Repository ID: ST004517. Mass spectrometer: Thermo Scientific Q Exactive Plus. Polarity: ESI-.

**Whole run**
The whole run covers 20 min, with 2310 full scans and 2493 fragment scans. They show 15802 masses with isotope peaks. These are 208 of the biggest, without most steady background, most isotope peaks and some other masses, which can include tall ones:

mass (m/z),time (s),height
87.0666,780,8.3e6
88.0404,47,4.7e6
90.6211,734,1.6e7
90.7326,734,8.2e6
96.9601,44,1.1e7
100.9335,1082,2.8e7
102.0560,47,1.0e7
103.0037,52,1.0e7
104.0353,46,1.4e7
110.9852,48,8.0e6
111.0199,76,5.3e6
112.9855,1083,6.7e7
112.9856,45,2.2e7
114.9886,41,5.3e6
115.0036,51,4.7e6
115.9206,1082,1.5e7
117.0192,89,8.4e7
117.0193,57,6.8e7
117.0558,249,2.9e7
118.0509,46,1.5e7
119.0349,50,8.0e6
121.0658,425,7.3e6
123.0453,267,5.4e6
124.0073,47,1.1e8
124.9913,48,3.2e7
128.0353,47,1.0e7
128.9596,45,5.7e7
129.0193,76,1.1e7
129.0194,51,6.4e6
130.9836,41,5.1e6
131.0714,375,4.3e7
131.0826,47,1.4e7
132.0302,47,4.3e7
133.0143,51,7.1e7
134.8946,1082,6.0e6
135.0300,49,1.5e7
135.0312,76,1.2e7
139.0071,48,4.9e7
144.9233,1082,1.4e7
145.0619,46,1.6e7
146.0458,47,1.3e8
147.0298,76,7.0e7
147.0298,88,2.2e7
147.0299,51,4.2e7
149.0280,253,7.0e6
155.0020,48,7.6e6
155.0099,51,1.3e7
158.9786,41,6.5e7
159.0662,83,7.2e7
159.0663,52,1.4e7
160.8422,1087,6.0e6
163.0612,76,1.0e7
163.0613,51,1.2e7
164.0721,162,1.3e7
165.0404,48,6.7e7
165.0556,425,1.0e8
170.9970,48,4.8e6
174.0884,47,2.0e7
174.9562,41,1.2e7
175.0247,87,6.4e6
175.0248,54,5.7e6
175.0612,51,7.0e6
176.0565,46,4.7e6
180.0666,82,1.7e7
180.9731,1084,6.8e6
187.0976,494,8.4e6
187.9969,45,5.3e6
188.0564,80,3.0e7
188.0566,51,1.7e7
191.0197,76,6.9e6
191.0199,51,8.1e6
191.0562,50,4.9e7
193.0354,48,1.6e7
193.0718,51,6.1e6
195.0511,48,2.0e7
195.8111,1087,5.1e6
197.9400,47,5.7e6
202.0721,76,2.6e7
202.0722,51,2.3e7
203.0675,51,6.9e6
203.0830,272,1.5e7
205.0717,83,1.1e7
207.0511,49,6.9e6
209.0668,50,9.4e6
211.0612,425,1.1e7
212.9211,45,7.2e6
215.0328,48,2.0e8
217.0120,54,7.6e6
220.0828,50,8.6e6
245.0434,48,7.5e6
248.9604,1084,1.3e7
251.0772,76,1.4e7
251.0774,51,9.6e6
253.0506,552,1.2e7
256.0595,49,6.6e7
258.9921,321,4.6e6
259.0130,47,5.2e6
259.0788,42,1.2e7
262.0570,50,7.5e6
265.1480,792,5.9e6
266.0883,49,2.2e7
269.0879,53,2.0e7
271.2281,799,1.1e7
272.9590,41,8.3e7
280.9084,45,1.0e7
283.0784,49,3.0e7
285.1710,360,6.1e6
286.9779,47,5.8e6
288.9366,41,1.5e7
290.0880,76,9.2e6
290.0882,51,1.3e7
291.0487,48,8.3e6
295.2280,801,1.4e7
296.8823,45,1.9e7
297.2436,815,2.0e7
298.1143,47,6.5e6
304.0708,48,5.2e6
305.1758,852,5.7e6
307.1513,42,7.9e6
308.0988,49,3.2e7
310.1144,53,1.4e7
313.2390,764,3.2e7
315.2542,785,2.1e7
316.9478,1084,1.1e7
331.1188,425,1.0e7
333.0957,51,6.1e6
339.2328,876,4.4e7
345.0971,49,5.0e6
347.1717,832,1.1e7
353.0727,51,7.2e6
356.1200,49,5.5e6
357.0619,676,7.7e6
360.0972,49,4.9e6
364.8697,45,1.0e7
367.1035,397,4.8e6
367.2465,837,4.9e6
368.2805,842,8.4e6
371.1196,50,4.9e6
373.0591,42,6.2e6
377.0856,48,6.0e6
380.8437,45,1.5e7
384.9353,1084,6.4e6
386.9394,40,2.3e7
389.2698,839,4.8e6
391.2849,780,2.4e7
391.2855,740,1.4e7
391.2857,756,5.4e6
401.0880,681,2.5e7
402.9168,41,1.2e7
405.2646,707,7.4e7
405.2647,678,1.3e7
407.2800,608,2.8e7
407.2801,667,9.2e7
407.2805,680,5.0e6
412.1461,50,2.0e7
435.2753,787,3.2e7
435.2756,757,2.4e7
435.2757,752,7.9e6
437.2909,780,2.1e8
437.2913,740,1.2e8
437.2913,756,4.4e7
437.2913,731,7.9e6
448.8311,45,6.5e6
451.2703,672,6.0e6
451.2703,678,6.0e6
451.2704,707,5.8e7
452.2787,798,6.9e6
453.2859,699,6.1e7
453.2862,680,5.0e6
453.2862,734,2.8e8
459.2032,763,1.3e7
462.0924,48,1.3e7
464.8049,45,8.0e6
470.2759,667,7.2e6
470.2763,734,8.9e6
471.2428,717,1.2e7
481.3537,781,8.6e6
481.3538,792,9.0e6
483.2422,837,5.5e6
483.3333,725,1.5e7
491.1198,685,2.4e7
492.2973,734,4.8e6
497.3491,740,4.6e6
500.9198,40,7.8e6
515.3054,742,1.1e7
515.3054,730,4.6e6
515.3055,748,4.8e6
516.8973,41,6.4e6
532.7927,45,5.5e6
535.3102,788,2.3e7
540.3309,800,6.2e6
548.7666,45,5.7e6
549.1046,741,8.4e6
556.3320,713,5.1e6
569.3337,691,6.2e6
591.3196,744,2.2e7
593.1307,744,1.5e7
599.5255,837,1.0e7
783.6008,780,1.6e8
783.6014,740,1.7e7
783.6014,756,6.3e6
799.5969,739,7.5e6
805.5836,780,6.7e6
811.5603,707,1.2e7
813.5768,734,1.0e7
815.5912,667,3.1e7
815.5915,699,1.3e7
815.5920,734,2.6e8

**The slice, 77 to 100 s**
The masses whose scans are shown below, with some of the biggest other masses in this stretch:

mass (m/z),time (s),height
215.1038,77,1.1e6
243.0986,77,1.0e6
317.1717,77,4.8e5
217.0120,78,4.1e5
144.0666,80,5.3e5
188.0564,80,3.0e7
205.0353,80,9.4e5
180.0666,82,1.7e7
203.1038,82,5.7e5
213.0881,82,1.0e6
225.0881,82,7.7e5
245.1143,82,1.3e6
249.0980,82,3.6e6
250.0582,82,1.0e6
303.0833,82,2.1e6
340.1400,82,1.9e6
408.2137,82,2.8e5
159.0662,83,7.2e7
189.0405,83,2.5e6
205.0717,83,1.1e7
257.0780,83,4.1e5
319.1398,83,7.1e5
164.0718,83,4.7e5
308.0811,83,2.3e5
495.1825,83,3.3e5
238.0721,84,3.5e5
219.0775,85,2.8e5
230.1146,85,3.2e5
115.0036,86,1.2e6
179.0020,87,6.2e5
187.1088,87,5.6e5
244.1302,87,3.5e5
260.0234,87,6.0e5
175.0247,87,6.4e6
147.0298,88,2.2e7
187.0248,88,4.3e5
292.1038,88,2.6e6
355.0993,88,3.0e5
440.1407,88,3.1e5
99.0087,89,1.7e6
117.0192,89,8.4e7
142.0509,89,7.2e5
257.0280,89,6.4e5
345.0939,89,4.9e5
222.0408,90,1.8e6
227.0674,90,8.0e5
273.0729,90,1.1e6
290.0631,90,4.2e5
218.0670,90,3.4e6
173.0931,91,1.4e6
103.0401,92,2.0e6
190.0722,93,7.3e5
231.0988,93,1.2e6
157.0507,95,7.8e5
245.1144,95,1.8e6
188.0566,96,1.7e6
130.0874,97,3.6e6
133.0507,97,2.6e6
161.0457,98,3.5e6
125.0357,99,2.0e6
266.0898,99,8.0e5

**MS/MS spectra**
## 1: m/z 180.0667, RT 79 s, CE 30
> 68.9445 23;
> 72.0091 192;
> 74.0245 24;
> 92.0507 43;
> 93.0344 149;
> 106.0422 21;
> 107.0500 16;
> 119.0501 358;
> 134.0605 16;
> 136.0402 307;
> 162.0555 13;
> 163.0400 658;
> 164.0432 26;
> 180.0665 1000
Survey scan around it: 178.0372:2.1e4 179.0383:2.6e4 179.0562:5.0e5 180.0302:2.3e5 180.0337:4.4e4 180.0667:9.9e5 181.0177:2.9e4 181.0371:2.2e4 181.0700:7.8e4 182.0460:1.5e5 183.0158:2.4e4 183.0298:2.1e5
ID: C9H11NO3, seen as [M-H]-. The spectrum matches Tyrosine, NC(Cc1ccc(O)cc1)C(=O)O (MSI level 2). Compound class: Carboxylic acids and derivatives.
Peaks: 180.0665 C9H10NO3- precursor; 163.0400 C9H7O3- (NH3 lost); 162.0555 C9H8NO2- (H2O lost); 134.0605 C8H8NO- (CH2O2 lost); 119.0501 C8H7O- (CH3NO2 lost); 107.0500 C7H7O- (piece *Cc1ccc(O)cc1); 93.0344 C6H5O- (piece *c1ccc(O)cc1); 74.0245 C2H4NO2- glycinate; 72.0091 C2H2NO2- (C7H8O lost)

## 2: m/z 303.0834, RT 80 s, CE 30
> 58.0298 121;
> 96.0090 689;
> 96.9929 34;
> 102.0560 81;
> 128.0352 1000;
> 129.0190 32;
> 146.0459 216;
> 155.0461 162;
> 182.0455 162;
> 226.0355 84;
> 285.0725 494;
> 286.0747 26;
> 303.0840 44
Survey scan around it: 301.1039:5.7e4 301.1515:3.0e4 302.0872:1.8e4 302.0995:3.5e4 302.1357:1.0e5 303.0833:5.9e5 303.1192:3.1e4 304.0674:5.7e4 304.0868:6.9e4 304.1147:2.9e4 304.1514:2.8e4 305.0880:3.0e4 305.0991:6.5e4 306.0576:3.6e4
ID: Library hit: spaglumic acid; C11H16N2O8; [M-H]-; CC(=O)NC(CC(=O)O)C(=O)NC(CCC(=O)O)C(=O)O. (Organic acids and derivatives / Carboxylic acids and derivatives).
Peaks: 303.0840 C11H15N2O8- precursor; 285.0725 C11H13N2O7- (H2O lost); 226.0355 C9H8NO6- (C2H7NO2 lost); 182.0455 C8H8NO4- (C3H7NO4 lost); 155.0461 C6H7N2O3- (C5H8O5 lost); 146.0459 C5H8NO4- (piece *NC(CCC(=O)O)C(=O)O); 129.0190 C5H5O4- (piece *C(CCC(=O)O)C(=O)O); 128.0352 C5H6NO3- (piece *C(CC(=O)O)NC(C)=O); 102.0560 C4H8NO2-; 96.9929 C4HO3-; 96.0090 C4H2NO2-; 58.0298 C2H4NO-

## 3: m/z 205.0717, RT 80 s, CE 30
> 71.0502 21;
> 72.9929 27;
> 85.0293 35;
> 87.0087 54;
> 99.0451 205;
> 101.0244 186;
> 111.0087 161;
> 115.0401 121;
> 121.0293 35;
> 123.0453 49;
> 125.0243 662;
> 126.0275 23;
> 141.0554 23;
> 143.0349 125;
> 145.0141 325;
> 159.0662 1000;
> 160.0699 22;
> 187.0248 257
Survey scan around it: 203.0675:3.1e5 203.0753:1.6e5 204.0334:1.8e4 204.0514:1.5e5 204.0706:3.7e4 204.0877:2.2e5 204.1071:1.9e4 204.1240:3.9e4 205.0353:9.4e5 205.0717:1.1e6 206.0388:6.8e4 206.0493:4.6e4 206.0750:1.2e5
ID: Ion formula C8H13O6-; adduct and structure open. Confidence 1.00.
Peaks: 159.0662 C7H11O4- (CH2O2 lost); 145.0141 C5H5O5- (C3H8O lost); 143.0349 C6H7O4- (C2H6O2 lost); 125.0243 C6H5O3-; 123.0453 C7H7O2-; 115.0401 C5H7O3- (C3H6O3 lost); 111.0087 C5H3O3-; 101.0244 C4H5O3- (C4H8O3 lost); 99.0451 C5H7O2- (C3H6O4 lost); 87.0087 C3H3O3- (C5H10O3 lost)

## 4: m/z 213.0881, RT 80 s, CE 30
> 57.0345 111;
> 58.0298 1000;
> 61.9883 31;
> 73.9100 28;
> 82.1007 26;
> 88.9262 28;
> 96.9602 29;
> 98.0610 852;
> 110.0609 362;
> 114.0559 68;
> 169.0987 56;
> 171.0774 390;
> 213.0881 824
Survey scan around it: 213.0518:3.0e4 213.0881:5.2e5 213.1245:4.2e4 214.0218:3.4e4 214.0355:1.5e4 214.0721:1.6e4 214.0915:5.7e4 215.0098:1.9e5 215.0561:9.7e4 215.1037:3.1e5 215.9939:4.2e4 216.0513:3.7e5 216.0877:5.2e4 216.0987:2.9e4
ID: Ion formula C9H13N2O4-; adduct and structure open. Confidence 0.99.
Peaks: 213.0881 C9H13N2O4- precursor; 171.0774 C7H11N2O3- (C2H2O lost); 169.0987 C8H13N2O2- (CO2 lost); 114.0559 C5H8NO2- (C4H5NO2 lost); 110.0609 C6H8NO- (C3H5NO3 lost); 98.0610 C5H8NO- (C4H5NO3 lost); 58.0298 C2H4NO- (C7H9NO3 lost); 57.0345 C3H5O- (C6H8N2O3 lost)

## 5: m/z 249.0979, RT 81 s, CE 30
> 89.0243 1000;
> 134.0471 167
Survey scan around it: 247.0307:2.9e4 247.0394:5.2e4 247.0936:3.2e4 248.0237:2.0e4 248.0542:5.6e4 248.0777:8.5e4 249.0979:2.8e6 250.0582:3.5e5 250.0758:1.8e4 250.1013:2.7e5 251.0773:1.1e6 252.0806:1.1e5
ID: Ion formula C10H17O7-; adduct and structure open. Confidence 0.92.
Peaks: 89.0243 C3H5O3- (C7H12O4 lost)

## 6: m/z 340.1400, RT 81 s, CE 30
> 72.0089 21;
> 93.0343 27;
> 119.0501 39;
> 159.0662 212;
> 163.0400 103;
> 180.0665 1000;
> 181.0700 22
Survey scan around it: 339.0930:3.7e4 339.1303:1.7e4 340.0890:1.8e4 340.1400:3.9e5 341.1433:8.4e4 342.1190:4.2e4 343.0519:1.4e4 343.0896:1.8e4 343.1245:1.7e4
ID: Ion formula C16H22NO7-; adduct and structure open. Confidence 0.99. Likely class: Carboxylic acids and derivatives.
Peaks: 180.0665 C9H10NO3- (C7H12O4 lost); 163.0400 C9H7O3- (C7H15NO4 lost); 159.0662 C7H11O4- (C9H11NO3 lost)

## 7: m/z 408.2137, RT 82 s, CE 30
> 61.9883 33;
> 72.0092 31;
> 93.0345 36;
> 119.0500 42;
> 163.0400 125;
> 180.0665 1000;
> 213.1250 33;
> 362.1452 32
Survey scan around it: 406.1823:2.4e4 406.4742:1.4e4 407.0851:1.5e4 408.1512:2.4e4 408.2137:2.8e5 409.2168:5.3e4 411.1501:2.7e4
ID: Ranked ion formulas (unconfirmed): C20H30N3O6-, score 0.38.

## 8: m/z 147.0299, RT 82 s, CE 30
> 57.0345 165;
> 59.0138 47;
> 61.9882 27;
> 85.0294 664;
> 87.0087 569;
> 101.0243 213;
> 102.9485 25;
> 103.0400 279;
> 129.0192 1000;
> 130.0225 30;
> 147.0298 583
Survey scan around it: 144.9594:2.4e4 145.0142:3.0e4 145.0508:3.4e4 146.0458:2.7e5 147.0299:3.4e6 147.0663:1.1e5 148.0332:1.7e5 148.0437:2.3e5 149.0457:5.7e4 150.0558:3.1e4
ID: Ion formula C5H7O5-; adduct and structure open. Confidence 1.00. Likely class: Fatty Acyls.
Peaks: 147.0298 C5H7O5- precursor; 129.0192 C5H5O4- (H2O lost); 103.0400 C4H7O3- (CO2 lost); 101.0243 C4H5O3- (CH2O2 lost); 87.0087 C3H3O3- (C2H4O2 lost); 85.0294 C4H5O2- (CH2O3 lost); 59.0138 C2H3O2- (C3H4O3 lost); 57.0345 C3H5O- (C2H2O4 lost)

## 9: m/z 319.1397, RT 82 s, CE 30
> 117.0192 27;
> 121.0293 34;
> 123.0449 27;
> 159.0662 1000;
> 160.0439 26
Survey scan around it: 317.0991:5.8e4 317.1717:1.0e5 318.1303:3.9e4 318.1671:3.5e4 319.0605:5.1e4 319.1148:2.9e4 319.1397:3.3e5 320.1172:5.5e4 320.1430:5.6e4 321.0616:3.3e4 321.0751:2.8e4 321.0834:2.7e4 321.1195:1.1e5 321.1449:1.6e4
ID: Elutes with scan 3, and the two masses fit one molecule, C7H12O4, as [M+HCOO]- there and [2M-H]- here. So this ion is probably C14H23O8-.
Peaks: 159.0662 C7H11O4- (C7H12O4 lost)

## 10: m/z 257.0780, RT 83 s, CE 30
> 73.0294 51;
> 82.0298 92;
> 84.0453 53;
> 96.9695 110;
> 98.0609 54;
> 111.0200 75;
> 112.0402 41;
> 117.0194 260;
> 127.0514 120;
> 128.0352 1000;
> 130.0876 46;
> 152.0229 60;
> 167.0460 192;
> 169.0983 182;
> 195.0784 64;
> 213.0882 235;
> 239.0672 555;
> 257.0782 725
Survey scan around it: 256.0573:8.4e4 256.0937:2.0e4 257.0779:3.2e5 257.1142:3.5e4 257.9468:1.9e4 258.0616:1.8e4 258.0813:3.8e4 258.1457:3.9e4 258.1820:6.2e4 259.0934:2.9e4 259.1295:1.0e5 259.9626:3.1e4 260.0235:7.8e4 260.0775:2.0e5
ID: Ion formula C10H13N2O6-; adduct and structure open. Confidence 1.00. Likely class: Carboxylic acids and derivatives.
Peaks: 257.0782 C10H13N2O6- precursor; 239.0672 C10H11N2O5- (H2O lost); 213.0882 C9H13N2O4- (CO2 lost); 195.0784 C9H11N2O3- (CH2O3 lost); 169.0983 C8H13N2O2- (C2O4 lost); 167.0460 C7H7N2O3- (C3H6O3 lost); 128.0352 C5H6NO3- (C5H7NO3 lost); 127.0514 C5H7N2O2- (C5H6O4 lost); 117.0194 C4H5O4- (C6H8N2O2 lost); 112.0402 C5H6NO2- (C5H7NO4 lost); 111.0200 C4H3N2O2- (C6H10O4 lost); 98.0609 C5H8NO- (C5H5NO5 lost); 84.0453 C4H6NO- (C6H7NO5 lost); 82.0298 C4H4NO- (C6H9NO5 lost); 73.0294 C3H5O2- (C7H8N2O4 lost)

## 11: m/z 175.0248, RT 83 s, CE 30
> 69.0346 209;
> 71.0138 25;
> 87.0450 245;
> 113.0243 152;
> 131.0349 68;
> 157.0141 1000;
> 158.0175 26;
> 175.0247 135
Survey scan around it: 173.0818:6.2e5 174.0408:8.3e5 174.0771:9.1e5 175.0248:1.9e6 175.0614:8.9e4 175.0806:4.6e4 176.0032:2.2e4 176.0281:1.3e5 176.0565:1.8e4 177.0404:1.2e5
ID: Tricarballylic acid, C6H8O6, [M-H]-, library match (level 2). SMILES O=C(O)CC(CC(=O)O)C(=O)O. Belongs to Carboxylic acids and derivatives.
Peaks: 175.0247 C6H7O6- precursor; 157.0141 C6H5O5- (H2O lost); 131.0349 C5H7O4- (CO2 lost); 113.0243 C5H5O3- (CH2O3 lost); 87.0450 C4H7O2- (C2O4 lost); 71.0138 C3H3O2- (C3H4O4 lost); 69.0346 C4H5O- (C2H2O5 lost)

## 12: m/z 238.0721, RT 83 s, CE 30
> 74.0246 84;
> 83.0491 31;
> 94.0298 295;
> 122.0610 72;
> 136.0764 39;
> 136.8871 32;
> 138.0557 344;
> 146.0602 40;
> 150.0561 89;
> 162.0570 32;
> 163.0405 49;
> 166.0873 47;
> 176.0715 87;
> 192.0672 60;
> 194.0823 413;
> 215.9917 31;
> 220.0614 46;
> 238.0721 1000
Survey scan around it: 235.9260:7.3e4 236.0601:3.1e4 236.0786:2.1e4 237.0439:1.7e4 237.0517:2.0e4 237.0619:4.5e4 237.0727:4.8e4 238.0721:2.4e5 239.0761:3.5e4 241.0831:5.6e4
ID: Ion formula C11H12NO5-; adduct and structure open. Confidence 1.00.
Peaks: 238.0721 C11H12NO5- precursor; 220.0614 C11H10NO4- (H2O lost); 194.0823 C10H12NO3- (CO2 lost); 192.0672 C10H10NO3- (CH2O2 lost); 176.0715 C10H10NO2- (CH2O3 lost); 166.0873 C9H12NO2- (C2O3 lost); 163.0405 C9H7O3- (C2H5NO2 lost); 150.0561 C8H8NO2- (C3H4O3 lost); 146.0602 C9H8NO- (C2H4O4 lost); 138.0557 C7H8NO2- (C4H4O3 lost); 136.0764 C8H10NO- (C3H2O4 lost); 122.0610 C7H8NO- (C4H4O4 lost); 94.0298 C5H4NO- (C6H8O4 lost); 74.0246 C2H4NO2- (C9H8O3 lost)

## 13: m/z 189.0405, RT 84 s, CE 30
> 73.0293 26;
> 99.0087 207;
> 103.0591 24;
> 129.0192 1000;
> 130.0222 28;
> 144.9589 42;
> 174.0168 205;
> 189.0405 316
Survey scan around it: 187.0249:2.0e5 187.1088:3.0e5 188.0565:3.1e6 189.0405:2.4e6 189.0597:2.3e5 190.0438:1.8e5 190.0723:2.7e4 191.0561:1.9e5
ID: Ion formula C7H9O6-; adduct and structure open. Confidence 1.00.
Peaks: 189.0405 C7H9O6- precursor; 174.0168 C6H6O6-•; 129.0192 C5H5O4- (C2H4O2 lost); 99.0087 C4H3O3- (C3H6O3 lost)

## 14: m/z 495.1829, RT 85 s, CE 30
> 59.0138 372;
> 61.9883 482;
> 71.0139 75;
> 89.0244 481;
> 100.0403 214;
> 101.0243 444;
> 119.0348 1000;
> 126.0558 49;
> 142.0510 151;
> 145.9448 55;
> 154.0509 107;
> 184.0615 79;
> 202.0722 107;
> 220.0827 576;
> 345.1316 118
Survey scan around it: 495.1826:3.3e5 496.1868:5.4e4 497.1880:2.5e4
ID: Ion formula C19H31N2O13-; adduct and structure open. Confidence 0.94. Likely class: Organooxygen compounds.
Peaks: 345.1316 C14H21N2O8- (C5H10O5 lost); 220.0827 C8H14NO6-; 202.0722 C8H12NO5-; 184.0615 C8H10NO4-; 154.0509 C7H8NO3-; 142.0510 C6H8NO3-; 126.0558 C6H8NO2-; 119.0348 C4H7O4-; 101.0243 C4H5O3-; 100.0403 C4H6NO2-; 89.0244 C3H5O3-; 71.0139 C3H3O2-; 59.0138 C2H3O2-

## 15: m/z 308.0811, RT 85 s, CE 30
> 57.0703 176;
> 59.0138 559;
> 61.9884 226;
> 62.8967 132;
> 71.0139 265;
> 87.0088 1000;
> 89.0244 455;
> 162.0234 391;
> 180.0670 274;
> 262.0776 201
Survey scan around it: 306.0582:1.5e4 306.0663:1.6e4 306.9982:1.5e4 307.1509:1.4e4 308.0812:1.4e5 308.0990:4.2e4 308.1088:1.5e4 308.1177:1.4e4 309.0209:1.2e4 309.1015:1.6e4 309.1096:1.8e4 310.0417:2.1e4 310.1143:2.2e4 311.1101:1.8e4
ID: Best ion formula, uncertain: C11H18NO7S-. Confidence 0.51.
Peaks: 180.0670 C9H10NO3-; 162.0234 C5H8NO3S- (C6H10O4 lost); 89.0244 C3H5O3-; 87.0088 C3H3O3-; 71.0139 C3H3O2-; 59.0138 C2H3O2-; 57.0703 C4H9-

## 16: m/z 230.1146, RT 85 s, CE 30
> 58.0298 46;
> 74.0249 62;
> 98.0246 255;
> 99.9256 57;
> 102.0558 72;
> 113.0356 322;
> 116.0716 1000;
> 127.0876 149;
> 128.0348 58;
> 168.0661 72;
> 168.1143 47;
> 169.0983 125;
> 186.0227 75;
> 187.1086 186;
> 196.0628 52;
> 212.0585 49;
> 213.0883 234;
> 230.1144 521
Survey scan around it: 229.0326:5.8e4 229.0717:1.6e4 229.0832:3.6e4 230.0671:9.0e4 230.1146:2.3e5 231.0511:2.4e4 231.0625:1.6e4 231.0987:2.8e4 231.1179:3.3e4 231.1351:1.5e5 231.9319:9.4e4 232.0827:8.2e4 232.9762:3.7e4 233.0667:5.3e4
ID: Ion formula C9H16N3O4-; adduct and structure open. Confidence 1.00. Likely class: Carboxylic acids and derivatives.
Peaks: 230.1144 C9H16N3O4- precursor; 213.0883 C9H13N2O4- (NH3 lost); 187.1086 C8H15N2O3- (HNCO lost); 169.0983 C8H13N2O2- (CH3NO2 lost); 168.1143 C8H14N3O- (CH2O3 lost); 168.0661 C8H10NO3- (CH6N2O lost); 128.0348 C5H6NO3- (C4H10N2O lost); 127.0876 C6H11N2O- (C3H5NO3 lost); 116.0716 C5H10NO2- (C4H6N2O2 lost); 113.0356 C4H5N2O2- (C5H11NO2 lost); 102.0558 C4H8NO2- (C5H8N2O2 lost); 98.0246 C4H4NO2- (C5H12N2O2 lost); 74.0249 C2H4NO2- (C7H12N2O2 lost); 58.0298 C2H4NO- (C7H12N2O3 lost)

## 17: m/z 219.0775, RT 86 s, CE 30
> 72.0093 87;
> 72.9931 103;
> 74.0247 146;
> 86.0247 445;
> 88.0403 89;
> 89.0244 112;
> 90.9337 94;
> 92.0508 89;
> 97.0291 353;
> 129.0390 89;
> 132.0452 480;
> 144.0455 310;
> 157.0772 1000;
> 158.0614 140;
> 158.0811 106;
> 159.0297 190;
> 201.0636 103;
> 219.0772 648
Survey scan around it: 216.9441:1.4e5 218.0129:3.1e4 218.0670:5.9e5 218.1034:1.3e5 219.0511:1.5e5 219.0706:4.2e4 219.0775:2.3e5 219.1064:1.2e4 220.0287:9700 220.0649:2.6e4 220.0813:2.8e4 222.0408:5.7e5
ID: Ion C11H11N2O3-, likely [M-H]- of C11H12N2O3; structure open. Confidence 0.95.
Ranked candidates for C11H12N2O3 [M-H]-: 19% Oxindolylalanine, NC(CC1C(=O)Nc2ccccc21)C(=O)O; 12% O=C(O)C1CC2(O)c3ccccc3NC2N1; 4% O=C(O)C1CNC2Nc3ccccc3C21O; 4% 2-amino-3-(3-hydroxyindol-3-yl)propanoic acid, NC(CC1(O)C=Nc2ccccc21)C(=O)O; 61% not listed
Peaks: 219.0772 C11H11N2O3- precursor; 158.0614 C10H8NO- (CH3NO2 lost); 157.0772 C10H9N2- (CH2O3 lost); 144.0455 C9H6NO- (C2H5NO2 lost); 132.0452 C8H6NO- (C3H5NO2 lost); 97.0291 C5H5O2- (C6H6N2O lost); 92.0508 C6H6N- (C5H5NO3 lost); 89.0244 C3H5O3- (C8H6N2 lost); 88.0403 C3H6NO2- (C8H5NO lost); 86.0247 C3H4NO2- (C8H7NO lost); 74.0247 C2H4NO2- (C9H7NO lost); 72.9931 C2HO3- (C9H10N2 lost); 72.0093 C2H2NO2- (C9H9NO lost)

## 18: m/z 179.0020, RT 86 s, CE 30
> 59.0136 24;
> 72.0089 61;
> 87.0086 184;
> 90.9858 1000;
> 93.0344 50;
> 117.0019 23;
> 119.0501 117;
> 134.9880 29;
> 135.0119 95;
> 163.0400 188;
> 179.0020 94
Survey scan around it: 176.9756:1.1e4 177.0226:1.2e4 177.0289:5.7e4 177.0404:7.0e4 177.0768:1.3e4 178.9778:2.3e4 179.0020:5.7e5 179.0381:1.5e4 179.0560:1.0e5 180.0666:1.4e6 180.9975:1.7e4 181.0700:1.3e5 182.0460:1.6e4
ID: Ion C5H7O5S-, likely [M-H]- of C5H8O5S; structure open. Confidence 0.99.
Ranked candidates for C5H8O5S [M-H]-: 44% 3-(carboxymethylsulfanyl)-2-hydroxypropanoic acid, O=C(O)CSCC(O)C(=O)O; 4% O=C(O)CSC(CO)C(=O)O (in silico); 3% S-(2-hydroxyacetyl) 2,3-dihydroxypropanethioate, O=C(CO)SC(=O)C(O)CO; 49% not listed
Peaks: 179.0020 C5H7O5S- precursor; 135.0119 C4H7O3S- (CO2 lost); 90.9858 C2H3O2S- (C3H4O3 lost); 87.0086 C3H3O3- (C2H4O2S lost)

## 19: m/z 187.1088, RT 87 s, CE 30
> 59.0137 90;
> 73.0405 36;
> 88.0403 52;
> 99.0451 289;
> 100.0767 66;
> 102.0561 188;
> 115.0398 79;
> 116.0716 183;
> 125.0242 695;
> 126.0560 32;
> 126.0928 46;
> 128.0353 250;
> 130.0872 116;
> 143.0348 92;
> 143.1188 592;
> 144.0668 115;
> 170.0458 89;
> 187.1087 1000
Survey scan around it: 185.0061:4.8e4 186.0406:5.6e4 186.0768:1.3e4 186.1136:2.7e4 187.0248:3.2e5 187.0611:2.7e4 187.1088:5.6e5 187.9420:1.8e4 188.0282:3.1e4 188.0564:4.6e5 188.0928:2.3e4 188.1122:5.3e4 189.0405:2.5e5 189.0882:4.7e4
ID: Ion formula C8H15N2O3-; adduct and structure open. Confidence 1.00. Likely class: Carboxylic acids and derivatives. Possibly formed in the source.
Peaks: 187.1087 C8H15N2O3- precursor; 144.0668 C6H10NO3- (C2H5N lost); 143.1188 C7H15N2O- (CO2 lost); 130.0872 C6H12NO2- (C2H3NO lost); 128.0353 C5H6NO3- (C3H9N lost); 126.0928 C7H12NO- (CH3NO2 lost); 126.0560 C6H8NO2- (C2H7NO lost); 116.0716 C5H10NO2- (C3H5NO lost); 115.0398 C5H7O3- (C3H8N2 lost); 102.0561 C4H8NO2- (C4H7NO lost); 100.0767 C5H10NO- (C3H5NO2 lost); 99.0451 C5H7O2- (C3H8N2O lost); 88.0403 C3H6NO2- (C5H9NO lost); 73.0405 C2H5N2O- (C6H10O2 lost); 59.0137 C2H3O2- (C6H12N2O lost)

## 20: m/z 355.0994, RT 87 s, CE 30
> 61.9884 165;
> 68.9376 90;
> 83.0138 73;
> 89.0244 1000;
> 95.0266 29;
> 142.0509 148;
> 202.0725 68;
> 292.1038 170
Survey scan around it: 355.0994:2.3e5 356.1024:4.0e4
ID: Ranked ion formulas (unconfirmed): C11H19N2O11-, score 0.90. If C11H19N2O11-: peaks explained: 202.0725 C8H12NO5-, 142.0509 C6H8NO3-, 89.0244 C3H5O3-, 83.0138 C4H3O2-.

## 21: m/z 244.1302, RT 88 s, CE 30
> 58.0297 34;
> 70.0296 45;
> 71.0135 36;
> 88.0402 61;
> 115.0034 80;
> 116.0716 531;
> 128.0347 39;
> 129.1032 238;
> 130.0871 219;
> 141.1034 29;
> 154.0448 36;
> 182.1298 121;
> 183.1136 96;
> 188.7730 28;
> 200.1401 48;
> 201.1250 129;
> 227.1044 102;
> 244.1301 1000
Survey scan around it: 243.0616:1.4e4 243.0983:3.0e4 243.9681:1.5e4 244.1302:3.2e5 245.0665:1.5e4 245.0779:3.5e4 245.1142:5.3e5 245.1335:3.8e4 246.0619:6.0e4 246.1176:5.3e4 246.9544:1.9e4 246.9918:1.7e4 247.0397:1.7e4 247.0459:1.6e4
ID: Ion formula C10H18N3O4-; adduct and structure open. Confidence 1.00. Likely class: Carboxylic acids and derivatives.
Peaks: 244.1301 C10H18N3O4- precursor; 227.1044 C10H15N2O4- (NH3 lost); 201.1250 C9H17N2O3- (HNCO lost); 200.1401 C9H18N3O2- (CO2 lost); 183.1136 C9H15N2O2- (CH3NO2 lost); 182.1298 C9H16N3O- (CH2O3 lost); 141.1034 C7H13N2O- (C3H5NO3 lost); 130.0871 C6H12NO2- (C4H6N2O2 lost); 129.1032 C6H13N2O- (C4H5NO3 lost); 128.0347 C5H6NO3- (C5H12N2O lost); 116.0716 C5H10NO2- (C5H8N2O2 lost); 115.0034 C4H3O4- (C6H15N3 lost); 88.0402 C3H6NO2- (C7H12N2O2 lost); 71.0135 C3H3O2- (C7H15N3O2 lost); 70.0296 C3H4NO- (C7H14N2O3 lost); 58.0297 C2H4NO- (C8H14N2O3 lost)

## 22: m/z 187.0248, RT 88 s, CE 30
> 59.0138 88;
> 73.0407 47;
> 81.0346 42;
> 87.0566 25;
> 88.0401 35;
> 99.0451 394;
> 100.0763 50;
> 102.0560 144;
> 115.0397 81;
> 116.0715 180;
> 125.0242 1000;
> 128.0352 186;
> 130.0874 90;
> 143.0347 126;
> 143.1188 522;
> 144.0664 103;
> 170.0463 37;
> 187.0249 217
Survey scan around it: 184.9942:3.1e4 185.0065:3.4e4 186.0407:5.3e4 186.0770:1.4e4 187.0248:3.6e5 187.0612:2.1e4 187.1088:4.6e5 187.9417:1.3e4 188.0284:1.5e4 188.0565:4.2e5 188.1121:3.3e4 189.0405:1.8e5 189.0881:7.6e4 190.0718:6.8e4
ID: Ion C7H7O6-, likely [M-H]- of C7H8O6; structure open. Confidence 0.95.
Peaks: 187.0249 C7H7O6- precursor; 143.0347 C6H7O4- (CO2 lost); 125.0242 C6H5O3- (CH2O3 lost); 115.0397 C5H7O3- (C2O3 lost); 99.0451 C5H7O2- (C2O4 lost); 81.0346 C5H5O- (C2H2O5 lost); 59.0138 C2H3O2- (C5H4O4 lost)

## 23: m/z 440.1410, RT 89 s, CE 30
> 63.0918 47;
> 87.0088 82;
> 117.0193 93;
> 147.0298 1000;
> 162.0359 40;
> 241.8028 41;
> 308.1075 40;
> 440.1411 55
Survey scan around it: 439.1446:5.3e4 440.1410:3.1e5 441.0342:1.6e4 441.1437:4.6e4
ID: Best ion formula, uncertain: C16H26NO13-. Confidence 0.54.
Peaks: 440.1411 C16H26NO13- precursor; 147.0298 C5H7O5-; 117.0193 C4H5O4-; 87.0088 C3H3O3-

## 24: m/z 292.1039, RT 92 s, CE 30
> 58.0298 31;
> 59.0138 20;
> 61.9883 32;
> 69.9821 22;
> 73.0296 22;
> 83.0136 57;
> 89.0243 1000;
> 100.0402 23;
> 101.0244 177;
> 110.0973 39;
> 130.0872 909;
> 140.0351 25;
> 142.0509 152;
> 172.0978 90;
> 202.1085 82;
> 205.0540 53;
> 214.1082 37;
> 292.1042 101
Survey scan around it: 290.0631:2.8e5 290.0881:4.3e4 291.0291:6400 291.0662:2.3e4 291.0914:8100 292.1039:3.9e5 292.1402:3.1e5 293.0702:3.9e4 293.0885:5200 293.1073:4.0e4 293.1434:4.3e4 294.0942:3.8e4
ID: Tentatively N-Acetylmuramic Acid, CC(=O)NC1C(O)OC(CO)C(O)C1OC(C)C(=O)O or a related isomer (C11H19NO8, [M-H]-). Confidence 0.64. Likely class: Organooxygen compounds.
Ranked candidates for C11H19NO8 [M-H]-: 72% N-Acetylmuramic Acid, CC(=O)NC1C(O)OC(CO)C(O)C1OC(C)C(=O)O; 8% CC(=O)OC1OC(CO)C(O)C(OC(C)C(=O)O)C1N; 3% CC(=O)NC1C(O)OC(CO)C(O)C1OCCC(=O)O; 3% CC(=O)NC1C(O)OC(CO)C(O)C1OC(=O)C(C)O; 14% not listed
Peaks: 292.1042 C11H18NO8- precursor; 202.1085 C9H16NO4- (C2H2O4 lost); 172.0978 C8H14NO3- (C3H4O5 lost); 142.0509 C6H8NO3- (C5H10O5 lost); 130.0872 C6H12NO2- (C5H6O6 lost); 101.0244 C4H5O3- (C7H13NO5 lost); 89.0243 C3H5O3-; 83.0136 C4H3O2-

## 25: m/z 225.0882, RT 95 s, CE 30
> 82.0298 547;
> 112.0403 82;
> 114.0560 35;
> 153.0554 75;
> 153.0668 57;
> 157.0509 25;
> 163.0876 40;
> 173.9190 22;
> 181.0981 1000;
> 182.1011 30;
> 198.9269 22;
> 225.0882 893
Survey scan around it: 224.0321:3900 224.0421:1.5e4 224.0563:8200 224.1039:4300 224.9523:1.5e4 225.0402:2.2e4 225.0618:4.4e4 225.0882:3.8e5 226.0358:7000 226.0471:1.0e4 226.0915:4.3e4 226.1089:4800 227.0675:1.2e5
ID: Tentatively PyroGlu-Pro, O=C1CCC(C(=O)N2CCCC2C(=O)O)N1 or a related isomer (C10H14N2O4, [M-H]-). Confidence 0.55. Likely class: Carboxylic acids and derivatives.
Peaks: 225.0882 C10H13N2O4- precursor; 181.0981 C9H13N2O2- (CO2 lost); 153.0668 C7H9N2O2- (C3H4O2 lost); 153.0554 C8H9O3- (C2H4N2O lost); 112.0403 C5H6NO2- (C5H7NO2 lost); 82.0298 C4H4NO- (C6H9NO3 lost)

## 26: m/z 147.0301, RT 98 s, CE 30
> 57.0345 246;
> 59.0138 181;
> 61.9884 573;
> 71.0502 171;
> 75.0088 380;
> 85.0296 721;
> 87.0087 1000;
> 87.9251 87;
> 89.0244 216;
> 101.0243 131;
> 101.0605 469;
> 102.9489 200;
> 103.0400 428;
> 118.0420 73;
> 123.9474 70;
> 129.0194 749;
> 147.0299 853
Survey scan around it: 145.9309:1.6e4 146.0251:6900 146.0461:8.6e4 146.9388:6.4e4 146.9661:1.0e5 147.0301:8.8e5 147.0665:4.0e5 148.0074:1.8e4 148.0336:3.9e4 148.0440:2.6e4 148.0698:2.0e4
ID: Ion formula C5H7O5-; adduct and structure open. Confidence 1.00.
Peaks: 147.0299 C5H7O5- precursor; 129.0194 C5H5O4- (H2O lost); 103.0400 C4H7O3- (CO2 lost); 101.0243 C4H5O3- (CH2O2 lost); 89.0244 C3H5O3- (C2H2O2 lost); 87.0087 C3H3O3- (C2H4O2 lost); 85.0296 C4H5O2- (CH2O3 lost); 75.0088 C2H3O3- (C3H4O2 lost); 59.0138 C2H3O2- (C3H4O3 lost); 57.0345 C3H5O- (C2H2O4 lost)

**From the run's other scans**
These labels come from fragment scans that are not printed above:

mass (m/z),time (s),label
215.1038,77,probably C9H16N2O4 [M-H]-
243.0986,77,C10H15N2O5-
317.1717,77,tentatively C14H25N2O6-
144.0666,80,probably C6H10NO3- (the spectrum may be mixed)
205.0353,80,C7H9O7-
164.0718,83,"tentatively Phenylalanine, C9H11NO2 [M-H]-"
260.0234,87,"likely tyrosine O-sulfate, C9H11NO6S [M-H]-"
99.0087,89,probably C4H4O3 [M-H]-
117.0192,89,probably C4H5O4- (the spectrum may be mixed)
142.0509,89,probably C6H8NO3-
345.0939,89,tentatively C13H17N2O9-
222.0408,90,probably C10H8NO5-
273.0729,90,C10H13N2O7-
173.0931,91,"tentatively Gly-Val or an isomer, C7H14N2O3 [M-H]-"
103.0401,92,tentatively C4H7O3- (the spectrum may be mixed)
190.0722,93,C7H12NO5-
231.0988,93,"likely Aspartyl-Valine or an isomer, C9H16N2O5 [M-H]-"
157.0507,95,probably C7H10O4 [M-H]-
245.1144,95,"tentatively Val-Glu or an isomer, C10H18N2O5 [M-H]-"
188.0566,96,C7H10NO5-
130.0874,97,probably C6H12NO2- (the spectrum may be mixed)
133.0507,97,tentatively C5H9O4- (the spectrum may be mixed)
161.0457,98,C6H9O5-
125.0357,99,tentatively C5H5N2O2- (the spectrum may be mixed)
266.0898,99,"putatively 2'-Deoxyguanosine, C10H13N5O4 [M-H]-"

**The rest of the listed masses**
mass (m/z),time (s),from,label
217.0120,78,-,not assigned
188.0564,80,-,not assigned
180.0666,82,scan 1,"putatively Tyrosine, C9H11NO3 [M-H]-"
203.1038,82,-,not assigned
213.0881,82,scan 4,C9H13N2O4-
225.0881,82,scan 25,"tentatively PyroGlu-Pro or an isomer, C10H14N2O4 [M-H]-"
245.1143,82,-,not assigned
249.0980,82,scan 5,C10H17O7-
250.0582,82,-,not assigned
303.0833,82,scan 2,"putatively spaglumic acid, C11H16N2O8 [M-H]-"
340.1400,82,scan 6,C16H22NO7-
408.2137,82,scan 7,not assigned
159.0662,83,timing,probably [M-H]- of the molecule that gives 205.0717 (C7H12O4)
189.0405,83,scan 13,C7H9O6-
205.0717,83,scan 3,"C8H13O6-, which with 159.0662 and 319.1398 fits [M+HCOO]- of C7H12O4"
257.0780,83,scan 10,C10H13N2O6-
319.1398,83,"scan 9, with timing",probably [2M-H]- of the molecule that gives 205.0717 (C7H12O4)
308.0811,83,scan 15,tentatively C11H18NO7S-
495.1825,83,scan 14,C19H31N2O13-
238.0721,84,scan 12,C11H12NO5-
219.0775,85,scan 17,probably C11H12N2O3 [M-H]-
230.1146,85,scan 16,C9H16N3O4-
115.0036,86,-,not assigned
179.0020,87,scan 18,probably C5H8O5S [M-H]-
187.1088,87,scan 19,C8H15N2O3-
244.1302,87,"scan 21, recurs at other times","C10H18N3O4- (perhaps background, or a peak's tail)"
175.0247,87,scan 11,"putatively Tricarballylic acid, C6H8O6 [M-H]-"
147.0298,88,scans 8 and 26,C5H7O5-
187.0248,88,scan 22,probably C7H8O6 [M-H]-
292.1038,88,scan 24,"tentatively N-Acetylmuramic Acid or an isomer, C11H19NO8 [M-H]-"
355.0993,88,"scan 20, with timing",probably [M+NO3]- of the molecule that gives 292.1038 (tentatively N-Acetylmuramic Acid or an isomer)
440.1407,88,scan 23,tentatively C16H26NO13-
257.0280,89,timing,probably [M-H+CH3COONa]- of the molecule that gives 175.0247 (putatively Tricarballylic acid)
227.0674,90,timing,probably [M-H]- of the molecule that gives 273.0729 (C9H12N2O5)
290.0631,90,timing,probably [M+NO3]- of the molecule that gives 273.0729 (C9H12N2O5)
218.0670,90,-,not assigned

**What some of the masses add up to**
- At 83 s, 3 masses probably come from one molecule, C7H12O4: 205.0717 [M+HCOO]-, 159.0662 [M-H]- and 319.1398 [2M-H]-.
- At 87 s, 2 masses probably come from one molecule, putatively Tricarballylic acid (C6H8O6): 175.0247 [M-H]- and 257.0280 [M-H+CH3COONa]-.
- At 88 s, 2 masses probably come from one molecule, tentatively N-Acetylmuramic Acid or an isomer (C11H19NO8): 292.1038 [M-H]- and 355.0993 [M+NO3]-.
- At 90 s, 3 masses probably come from one molecule, C9H12N2O5: 273.0729 [M+HCOO]-, 227.0674 [M-H]- and 290.0631 [M+NO3]-.